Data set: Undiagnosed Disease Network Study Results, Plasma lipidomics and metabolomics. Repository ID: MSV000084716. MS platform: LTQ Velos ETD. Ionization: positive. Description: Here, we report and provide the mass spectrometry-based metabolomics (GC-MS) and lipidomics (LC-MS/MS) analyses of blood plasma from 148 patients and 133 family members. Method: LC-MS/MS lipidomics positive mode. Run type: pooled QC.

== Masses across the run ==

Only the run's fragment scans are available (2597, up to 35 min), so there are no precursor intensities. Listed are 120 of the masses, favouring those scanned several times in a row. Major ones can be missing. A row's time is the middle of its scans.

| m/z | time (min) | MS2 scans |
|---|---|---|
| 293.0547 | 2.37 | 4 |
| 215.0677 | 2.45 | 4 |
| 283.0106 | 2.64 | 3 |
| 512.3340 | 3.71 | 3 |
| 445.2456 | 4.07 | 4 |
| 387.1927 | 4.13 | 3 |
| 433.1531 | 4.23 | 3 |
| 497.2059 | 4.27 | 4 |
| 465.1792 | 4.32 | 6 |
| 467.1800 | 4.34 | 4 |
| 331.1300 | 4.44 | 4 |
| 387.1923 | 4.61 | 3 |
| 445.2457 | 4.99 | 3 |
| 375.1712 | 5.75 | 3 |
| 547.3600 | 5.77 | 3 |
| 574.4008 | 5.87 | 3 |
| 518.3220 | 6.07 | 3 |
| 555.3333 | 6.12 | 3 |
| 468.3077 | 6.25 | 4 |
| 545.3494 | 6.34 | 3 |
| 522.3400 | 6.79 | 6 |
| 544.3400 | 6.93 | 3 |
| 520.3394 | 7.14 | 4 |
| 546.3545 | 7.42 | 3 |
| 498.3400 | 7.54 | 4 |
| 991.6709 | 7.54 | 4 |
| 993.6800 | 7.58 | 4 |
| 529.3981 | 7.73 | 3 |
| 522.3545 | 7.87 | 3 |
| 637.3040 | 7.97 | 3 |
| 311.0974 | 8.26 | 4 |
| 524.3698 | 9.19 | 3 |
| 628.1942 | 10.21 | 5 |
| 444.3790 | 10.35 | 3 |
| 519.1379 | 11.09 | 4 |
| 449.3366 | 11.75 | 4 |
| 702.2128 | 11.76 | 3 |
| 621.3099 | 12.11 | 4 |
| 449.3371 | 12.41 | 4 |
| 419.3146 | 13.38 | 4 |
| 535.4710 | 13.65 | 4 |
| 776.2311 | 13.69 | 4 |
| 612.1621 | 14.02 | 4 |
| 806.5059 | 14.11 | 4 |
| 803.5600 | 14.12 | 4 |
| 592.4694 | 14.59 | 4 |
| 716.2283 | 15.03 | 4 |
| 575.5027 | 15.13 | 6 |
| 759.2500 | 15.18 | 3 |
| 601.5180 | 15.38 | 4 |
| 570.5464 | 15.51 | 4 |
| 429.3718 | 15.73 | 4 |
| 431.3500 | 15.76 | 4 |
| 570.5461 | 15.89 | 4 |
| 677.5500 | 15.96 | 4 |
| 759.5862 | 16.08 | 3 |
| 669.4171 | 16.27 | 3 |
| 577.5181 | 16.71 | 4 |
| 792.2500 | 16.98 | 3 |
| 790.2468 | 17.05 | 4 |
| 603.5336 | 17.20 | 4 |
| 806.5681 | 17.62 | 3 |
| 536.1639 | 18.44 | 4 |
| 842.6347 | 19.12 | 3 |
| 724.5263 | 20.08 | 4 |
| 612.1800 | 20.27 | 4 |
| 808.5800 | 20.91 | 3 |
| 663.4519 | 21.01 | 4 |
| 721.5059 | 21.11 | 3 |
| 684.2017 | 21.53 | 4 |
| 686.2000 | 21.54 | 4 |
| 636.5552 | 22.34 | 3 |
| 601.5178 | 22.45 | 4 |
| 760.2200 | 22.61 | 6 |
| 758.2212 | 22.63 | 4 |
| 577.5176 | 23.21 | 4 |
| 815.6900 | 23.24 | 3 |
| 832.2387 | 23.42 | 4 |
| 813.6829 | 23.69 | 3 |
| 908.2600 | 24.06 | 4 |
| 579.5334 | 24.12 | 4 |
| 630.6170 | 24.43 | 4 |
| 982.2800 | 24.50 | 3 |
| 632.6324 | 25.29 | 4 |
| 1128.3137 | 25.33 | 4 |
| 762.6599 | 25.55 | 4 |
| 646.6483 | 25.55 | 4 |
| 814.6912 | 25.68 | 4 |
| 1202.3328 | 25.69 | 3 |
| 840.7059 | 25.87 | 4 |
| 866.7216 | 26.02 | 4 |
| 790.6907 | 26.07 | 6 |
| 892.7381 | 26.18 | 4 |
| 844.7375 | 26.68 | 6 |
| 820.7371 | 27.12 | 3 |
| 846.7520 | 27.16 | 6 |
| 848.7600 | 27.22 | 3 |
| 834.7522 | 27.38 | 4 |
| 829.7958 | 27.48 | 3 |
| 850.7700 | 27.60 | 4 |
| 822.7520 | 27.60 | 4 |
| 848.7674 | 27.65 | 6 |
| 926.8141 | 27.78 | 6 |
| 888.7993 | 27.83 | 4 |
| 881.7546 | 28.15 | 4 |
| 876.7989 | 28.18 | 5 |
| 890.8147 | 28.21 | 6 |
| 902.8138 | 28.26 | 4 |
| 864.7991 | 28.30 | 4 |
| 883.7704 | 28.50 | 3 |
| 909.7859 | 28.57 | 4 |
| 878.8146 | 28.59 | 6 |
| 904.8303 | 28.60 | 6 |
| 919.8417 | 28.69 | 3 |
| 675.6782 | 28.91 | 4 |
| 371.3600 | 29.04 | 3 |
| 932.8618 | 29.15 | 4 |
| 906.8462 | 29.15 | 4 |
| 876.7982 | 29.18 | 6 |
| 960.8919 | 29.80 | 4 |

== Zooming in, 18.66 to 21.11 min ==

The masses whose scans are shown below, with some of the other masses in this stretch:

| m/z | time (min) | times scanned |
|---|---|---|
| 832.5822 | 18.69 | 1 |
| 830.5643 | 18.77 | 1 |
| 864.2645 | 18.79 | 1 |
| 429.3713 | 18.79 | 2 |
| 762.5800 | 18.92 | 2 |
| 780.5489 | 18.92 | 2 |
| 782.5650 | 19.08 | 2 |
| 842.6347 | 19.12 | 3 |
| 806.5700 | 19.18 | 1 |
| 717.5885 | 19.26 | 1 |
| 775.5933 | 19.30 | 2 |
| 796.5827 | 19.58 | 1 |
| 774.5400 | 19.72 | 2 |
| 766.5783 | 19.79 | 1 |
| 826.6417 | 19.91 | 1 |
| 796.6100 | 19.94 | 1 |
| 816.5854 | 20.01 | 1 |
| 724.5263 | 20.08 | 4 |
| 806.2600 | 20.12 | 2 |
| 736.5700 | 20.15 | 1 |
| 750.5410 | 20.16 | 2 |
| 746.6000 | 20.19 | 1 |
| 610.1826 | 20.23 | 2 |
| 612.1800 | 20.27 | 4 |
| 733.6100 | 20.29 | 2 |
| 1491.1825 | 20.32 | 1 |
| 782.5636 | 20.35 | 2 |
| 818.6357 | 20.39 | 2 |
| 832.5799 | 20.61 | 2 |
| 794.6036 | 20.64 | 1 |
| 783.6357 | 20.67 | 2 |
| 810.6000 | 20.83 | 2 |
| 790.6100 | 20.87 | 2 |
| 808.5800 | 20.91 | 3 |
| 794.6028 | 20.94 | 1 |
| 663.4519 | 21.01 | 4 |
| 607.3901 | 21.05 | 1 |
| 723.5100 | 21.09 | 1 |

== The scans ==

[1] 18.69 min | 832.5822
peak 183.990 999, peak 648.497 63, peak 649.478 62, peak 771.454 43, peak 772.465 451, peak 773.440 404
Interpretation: Tentative composition C48H83NO8P+. This scan alone may not settle the call. Much of the strong signal is not assigned to this ion.

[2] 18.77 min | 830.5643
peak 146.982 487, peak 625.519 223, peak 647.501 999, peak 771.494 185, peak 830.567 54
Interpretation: Likely formula C46H82NO8P ([M+Na]+, ion C46H82NNaO8P+). Class: Glycerophospholipids.
Peak assignments:
- 830.567 = precursor
- 771.494 = C43H73NaO8P+ (C3H9N lost)
- 625.519 = C41H69O4+
- 146.982 = C2H5NaO4P+

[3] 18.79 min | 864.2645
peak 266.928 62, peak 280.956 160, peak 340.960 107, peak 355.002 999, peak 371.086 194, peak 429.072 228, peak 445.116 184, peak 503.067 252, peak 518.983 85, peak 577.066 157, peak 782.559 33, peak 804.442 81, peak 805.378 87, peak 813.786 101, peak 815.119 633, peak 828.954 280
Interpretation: Likely siloxane background ion. This scan alone may not settle the call.

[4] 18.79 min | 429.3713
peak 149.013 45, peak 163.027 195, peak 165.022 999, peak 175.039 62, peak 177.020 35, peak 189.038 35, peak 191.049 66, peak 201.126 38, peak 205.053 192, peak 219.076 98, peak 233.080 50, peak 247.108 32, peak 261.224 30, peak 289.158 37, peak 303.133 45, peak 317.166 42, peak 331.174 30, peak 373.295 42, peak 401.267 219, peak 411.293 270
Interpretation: Ion formula C29H49O2+; adduct and structure open. This scan alone may not settle the call. Much of the strong signal is not assigned to this ion.

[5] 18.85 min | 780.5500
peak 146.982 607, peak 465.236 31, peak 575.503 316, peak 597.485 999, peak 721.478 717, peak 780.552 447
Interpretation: Likely formula C42H80NO8P ([M+Na]+, ion C42H80NNaO8P+). Class: Glycerophospholipids.
Peak assignments:
- 780.552 = precursor
- 721.478 = C39H71NaO8P+ (C3H9N lost)
- 575.503 = C37H67O4+
- 146.982 = C2H5NaO4P+

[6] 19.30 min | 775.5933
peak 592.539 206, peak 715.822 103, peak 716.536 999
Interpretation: Probably PC 34:2, C42H80NO8P, as [M+NH4]+. This scan alone may not settle the call.

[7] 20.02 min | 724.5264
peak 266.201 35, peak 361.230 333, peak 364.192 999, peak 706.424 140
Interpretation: Tentative composition C41H75NO7P+. This scan alone may not settle the call.

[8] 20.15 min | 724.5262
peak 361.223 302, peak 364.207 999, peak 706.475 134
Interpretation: Tentative composition C41H75NO7P+.

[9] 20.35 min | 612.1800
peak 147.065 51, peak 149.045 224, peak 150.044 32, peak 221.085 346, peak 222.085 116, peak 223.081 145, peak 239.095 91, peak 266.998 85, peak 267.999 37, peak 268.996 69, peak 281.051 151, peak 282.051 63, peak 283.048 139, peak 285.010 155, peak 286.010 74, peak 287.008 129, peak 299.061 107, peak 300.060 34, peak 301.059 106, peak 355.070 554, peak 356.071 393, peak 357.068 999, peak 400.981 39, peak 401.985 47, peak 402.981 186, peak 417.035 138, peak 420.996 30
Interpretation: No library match. Formula: undetermined. Fragments with one fitting formula: 149.045 C5H9O5+, 147.065 C6H11O4+.

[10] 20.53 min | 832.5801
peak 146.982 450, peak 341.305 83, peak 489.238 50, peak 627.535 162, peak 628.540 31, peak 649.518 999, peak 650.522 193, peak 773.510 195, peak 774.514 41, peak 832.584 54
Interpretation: A weak lead: PC 38:4, C46H84NO8P, [M+Na]+.
Peak assignments:
- 832.584 = precursor
- 773.510 = C43H75NaO8P+ (C3H9N lost)
- 627.535 = C41H71O4+
- 489.238 = C25H39NaO6P+
- 341.305 = C21H41O3+
- 146.982 = C2H5NaO4P+

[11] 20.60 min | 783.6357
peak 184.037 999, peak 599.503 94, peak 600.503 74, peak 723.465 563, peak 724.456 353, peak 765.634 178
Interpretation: Tentative composition C45H88N2O6P+. This scan alone may not settle the call.

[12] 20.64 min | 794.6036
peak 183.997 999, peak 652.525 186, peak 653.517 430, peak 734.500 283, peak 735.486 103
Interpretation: Tentative composition C46H85NO7P+. This scan alone may not settle the call. Much of the strong signal is not assigned to this ion.

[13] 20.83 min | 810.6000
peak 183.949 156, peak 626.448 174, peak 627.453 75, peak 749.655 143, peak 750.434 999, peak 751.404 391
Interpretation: Tentative composition C46H85NO8P+. Much of the strong signal is not assigned to this ion.

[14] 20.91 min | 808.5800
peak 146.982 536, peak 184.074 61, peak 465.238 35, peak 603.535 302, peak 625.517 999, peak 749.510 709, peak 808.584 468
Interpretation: Tentative composition C44H84NNaO8P+. Class: Glycerophospholipids.
Peak assignments:
- 808.584 = precursor
- 749.510 = C41H75NaO8P+ (C3H9N lost)
- 603.535 = C39H71O4+
- 146.982 = C2H5NaO4P+

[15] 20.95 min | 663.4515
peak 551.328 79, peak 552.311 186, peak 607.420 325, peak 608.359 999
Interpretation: Ion formula C42H64O4P+; adduct and structure open. This scan alone may not settle the call. Much of the strong signal is not assigned to this ion.

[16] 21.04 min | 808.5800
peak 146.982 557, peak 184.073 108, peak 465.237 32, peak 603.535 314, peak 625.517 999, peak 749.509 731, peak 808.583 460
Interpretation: Tentative composition C44H84NNaO8P+. Class: Glycerophospholipids.
Peak assignments:
- 808.583 = precursor
- 749.509 = C41H75NaO8P+ (C3H9N lost)
- 603.535 = C39H71O4+
- 146.982 = C2H5NaO4P+

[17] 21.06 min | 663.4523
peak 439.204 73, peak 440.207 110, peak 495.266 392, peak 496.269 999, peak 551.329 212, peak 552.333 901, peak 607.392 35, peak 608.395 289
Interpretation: [M+H]+ of C42H63O4P, probably Tris(2,4-di-tert-butylphenyl)phosphate, CC(C)(C)c1ccc(OP(=O)(Oc2ccc(C(C)(C)C)cc2C(C)(C)C)Oc2ccc(C(C)(C)C)cc2C(C)(C)C)c(C(C)(C)C)c1.

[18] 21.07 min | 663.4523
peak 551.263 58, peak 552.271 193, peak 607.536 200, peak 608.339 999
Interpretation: Ion formula C42H64O4P+; adduct and structure open. This scan alone may not settle the call. Much of the strong signal is not assigned to this ion.

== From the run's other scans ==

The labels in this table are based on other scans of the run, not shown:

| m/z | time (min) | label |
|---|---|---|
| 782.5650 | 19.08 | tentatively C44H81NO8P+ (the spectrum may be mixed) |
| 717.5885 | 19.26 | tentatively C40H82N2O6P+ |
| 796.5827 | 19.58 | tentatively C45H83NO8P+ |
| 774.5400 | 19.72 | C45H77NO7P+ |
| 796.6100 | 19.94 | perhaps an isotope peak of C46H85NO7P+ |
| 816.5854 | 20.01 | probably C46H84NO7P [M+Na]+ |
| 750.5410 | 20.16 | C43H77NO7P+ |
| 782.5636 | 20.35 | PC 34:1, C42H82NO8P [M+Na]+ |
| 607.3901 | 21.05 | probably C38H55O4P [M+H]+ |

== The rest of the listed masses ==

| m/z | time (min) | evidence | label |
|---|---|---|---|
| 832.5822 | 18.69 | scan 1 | tentatively C48H83NO8P+ (the spectrum may be mixed) |
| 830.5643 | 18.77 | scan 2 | probably C46H82NO8P [M+Na]+ |
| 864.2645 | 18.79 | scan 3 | probably a siloxane background ion |
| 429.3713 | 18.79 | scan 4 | probably C29H49O2+ (the spectrum may be mixed) |
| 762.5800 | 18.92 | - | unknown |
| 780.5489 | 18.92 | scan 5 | probably C42H80NO8P [M+Na]+ |
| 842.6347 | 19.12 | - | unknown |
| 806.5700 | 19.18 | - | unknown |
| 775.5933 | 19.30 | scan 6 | likely PC 34:2, C42H80NO8P [M+NH4]+ |
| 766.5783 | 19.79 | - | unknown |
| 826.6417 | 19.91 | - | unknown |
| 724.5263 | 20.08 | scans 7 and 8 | tentatively C41H75NO7P+ |
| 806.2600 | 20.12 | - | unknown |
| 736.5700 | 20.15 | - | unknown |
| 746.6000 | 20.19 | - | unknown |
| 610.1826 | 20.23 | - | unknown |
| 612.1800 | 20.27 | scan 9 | unknown |
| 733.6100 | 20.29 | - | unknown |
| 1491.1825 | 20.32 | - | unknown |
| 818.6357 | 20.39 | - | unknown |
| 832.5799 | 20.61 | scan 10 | tentatively PC 38:4, C46H84NO8P [M+Na]+ |
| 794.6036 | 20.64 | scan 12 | tentatively C46H85NO7P+ (the spectrum may be mixed) |
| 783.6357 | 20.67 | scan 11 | tentatively C45H88N2O6P+ |
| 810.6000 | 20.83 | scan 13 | tentatively C46H85NO8P+ (the spectrum may be mixed) |
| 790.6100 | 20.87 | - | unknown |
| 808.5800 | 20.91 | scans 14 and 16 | tentatively C44H84NNaO8P+ |
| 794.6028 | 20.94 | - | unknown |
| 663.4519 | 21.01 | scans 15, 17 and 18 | likely Tris(2,4-di-tert-butylphenyl)phosphate, C42H63O4P [M+H]+, usually a lab contaminant |
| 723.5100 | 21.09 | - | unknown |